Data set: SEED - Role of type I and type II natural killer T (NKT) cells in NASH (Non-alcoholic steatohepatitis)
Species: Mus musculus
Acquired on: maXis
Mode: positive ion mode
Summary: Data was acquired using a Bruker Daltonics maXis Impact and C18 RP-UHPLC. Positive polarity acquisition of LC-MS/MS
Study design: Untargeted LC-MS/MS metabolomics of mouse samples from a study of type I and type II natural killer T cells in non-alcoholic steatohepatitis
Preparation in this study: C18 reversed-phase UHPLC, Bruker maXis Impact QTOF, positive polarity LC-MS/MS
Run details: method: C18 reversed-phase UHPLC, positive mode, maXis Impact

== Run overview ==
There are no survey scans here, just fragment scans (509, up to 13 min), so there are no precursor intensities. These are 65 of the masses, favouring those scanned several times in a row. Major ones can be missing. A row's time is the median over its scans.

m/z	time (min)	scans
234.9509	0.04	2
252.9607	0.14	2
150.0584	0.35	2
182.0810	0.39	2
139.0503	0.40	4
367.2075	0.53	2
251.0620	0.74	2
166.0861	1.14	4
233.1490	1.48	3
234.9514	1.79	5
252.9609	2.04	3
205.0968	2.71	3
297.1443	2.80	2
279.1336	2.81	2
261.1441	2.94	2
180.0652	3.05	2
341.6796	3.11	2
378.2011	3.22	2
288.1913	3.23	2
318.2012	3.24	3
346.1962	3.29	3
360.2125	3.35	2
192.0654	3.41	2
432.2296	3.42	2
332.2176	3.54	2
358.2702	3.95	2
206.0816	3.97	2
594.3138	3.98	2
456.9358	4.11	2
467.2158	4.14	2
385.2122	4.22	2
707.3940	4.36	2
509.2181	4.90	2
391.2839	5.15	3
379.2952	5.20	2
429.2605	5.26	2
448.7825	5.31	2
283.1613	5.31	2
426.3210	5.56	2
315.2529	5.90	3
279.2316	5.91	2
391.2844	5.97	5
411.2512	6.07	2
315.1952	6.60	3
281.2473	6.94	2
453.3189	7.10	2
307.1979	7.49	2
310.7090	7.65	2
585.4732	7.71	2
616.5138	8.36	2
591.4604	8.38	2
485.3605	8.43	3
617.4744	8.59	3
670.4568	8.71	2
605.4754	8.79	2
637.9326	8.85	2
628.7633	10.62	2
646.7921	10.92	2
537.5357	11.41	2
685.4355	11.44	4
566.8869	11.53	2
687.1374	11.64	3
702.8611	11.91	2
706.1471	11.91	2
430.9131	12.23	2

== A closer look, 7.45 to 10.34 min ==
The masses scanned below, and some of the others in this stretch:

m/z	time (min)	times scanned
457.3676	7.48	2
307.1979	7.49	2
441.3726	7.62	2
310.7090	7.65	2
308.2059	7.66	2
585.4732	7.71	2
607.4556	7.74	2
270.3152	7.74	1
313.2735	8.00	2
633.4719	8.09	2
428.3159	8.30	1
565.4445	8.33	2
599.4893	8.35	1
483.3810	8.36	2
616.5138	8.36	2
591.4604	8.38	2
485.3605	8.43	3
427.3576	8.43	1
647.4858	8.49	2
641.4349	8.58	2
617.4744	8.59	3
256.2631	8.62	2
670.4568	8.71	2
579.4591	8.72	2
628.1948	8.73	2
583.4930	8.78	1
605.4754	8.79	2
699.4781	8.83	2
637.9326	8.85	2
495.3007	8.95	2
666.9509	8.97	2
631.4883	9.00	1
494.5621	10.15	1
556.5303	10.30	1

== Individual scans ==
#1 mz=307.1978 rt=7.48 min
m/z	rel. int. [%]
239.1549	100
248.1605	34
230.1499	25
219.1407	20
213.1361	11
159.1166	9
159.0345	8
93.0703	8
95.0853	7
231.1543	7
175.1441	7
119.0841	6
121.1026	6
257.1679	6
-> By mass alone: 95.0853 C7H11+, 93.0703 C7H9+. No confident formula. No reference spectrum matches.

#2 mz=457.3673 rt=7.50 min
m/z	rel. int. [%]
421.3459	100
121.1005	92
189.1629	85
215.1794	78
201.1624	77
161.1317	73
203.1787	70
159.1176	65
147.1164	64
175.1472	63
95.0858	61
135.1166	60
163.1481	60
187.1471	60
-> Likely formula C30H48O3 ([M+H]+, ion C30H49O3+). (p = 0.87).
Assigned peaks: 421.3459: C30H45O+ | 215.1794: C16H23+ | 203.1787: C15H23+ | 189.1629: C14H21+ | 175.1472: C13H19+ | 163.1481: C12H19+ | 161.1317: C12H17+ | 159.1176: C12H15+ | 147.1164: C11H15+ | 135.1166: C10H15+ | 121.1005: C9H13+ | 95.0858: C7H11+

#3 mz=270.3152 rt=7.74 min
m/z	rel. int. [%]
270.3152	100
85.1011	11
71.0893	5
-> Ion formula C18H40N+; adduct and structure open. (p = 1.00). Class: Organonitrogen compounds.
Assigned peaks: 270.3152: C18H40N+ precursor | 85.1011: C6H13+

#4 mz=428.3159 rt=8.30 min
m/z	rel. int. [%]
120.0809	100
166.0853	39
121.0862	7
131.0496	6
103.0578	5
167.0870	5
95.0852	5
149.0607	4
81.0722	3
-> A weak lead: FA 18:2 amide of phenylalanine, C27H41NO3, [M+H]+. (p = 0.68).
Assigned peaks: 131.0496: C9H7O+ | 120.0809: C8H10N+ | 95.0852: C7H11+

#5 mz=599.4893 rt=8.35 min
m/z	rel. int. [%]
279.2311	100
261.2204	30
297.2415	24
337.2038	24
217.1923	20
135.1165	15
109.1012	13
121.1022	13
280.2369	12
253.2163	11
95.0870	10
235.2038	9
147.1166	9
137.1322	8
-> By mass alone: 147.1166 C11H15+, 137.1322 C10H17+, 135.1165 C10H15+, 109.1012 C8H13+. No confident formula. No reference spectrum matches.

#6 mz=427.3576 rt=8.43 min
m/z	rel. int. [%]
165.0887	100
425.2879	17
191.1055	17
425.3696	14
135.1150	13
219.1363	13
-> Ion formula C29H47O2+; adduct and structure open. A better scan would help confirm this.

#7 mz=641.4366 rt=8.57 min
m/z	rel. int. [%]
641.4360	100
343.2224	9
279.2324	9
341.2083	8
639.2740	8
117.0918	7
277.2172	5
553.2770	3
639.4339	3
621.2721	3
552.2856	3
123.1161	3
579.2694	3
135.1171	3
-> By mass alone: 135.1171 C10H15+. No confident formula. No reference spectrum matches.

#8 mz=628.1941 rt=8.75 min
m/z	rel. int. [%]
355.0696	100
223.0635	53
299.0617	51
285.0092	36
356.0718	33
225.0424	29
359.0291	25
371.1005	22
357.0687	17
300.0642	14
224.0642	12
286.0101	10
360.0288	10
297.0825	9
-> Likely siloxane background ion. (p = 0.95)

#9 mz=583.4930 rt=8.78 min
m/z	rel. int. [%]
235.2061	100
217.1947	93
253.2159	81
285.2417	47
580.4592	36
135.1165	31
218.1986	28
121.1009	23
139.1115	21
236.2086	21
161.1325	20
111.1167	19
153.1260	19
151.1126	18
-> By mass alone: 161.1325 C12H17+, 139.1115 C9H15O+, 135.1165 C10H15+, 121.1009 C9H13+, 111.1167 C8H15+. No confident formula. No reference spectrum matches.

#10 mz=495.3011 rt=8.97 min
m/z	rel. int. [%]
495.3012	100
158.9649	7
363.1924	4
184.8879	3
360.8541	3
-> Ion formula C29H45NaO3P+; adduct and structure open. This ion alone may not settle the call.

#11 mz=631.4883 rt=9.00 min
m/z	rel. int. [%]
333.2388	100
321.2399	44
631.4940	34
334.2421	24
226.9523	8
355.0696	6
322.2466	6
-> Likely formula C37H68O6 ([M+Na]+, ion C37H68NaO6+).

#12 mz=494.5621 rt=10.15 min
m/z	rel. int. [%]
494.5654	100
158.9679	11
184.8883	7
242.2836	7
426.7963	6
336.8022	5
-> Likely inorganic or metal-containing ion. (p = 0.65)

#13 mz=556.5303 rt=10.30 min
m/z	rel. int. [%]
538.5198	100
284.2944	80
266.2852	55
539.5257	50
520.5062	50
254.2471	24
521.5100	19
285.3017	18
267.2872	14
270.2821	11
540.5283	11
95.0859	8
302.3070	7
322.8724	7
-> Likely the lipid Cer 34:0;O3 (C34H69NO4, [M+H]+). (p = 0.85).
Assigned peaks: 538.5198: C34H68NO3+ | 284.2944: C18H38NO+ | 266.2852: C18H36N+ | 254.2471: C16H32NO+ | 95.0859: C7H11+

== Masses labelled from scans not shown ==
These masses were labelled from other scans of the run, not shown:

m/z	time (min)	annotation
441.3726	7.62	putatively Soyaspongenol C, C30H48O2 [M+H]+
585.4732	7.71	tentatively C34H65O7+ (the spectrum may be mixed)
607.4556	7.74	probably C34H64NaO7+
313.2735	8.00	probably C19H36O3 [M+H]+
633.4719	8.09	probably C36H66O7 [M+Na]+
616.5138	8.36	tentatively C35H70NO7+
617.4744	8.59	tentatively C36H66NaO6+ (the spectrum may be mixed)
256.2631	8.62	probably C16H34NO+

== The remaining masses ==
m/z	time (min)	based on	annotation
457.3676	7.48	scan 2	probably C30H48O3 [M+H]+
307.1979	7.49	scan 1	not assigned
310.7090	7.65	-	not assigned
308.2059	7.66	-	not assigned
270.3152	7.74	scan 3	C18H40N+
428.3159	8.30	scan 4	tentatively FA 18:2 amide of phenylalanine, C27H41NO3 [M+H]+
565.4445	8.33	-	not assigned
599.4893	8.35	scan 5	not assigned
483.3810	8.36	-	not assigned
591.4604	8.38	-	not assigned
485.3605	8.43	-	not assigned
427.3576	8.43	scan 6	probably C29H47O2+
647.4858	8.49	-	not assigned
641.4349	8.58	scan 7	not assigned
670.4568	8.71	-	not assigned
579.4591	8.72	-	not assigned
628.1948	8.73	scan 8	probably a siloxane background ion
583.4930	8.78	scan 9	not assigned
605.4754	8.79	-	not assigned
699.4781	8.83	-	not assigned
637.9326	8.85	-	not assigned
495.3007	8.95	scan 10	probably C29H45NaO3P+
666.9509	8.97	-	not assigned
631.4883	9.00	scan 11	probably C37H68O6 [M+Na]+
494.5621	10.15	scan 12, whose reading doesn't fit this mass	not assigned
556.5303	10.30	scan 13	likely Cer 34:0;O3, C34H69NO4 [M+H]+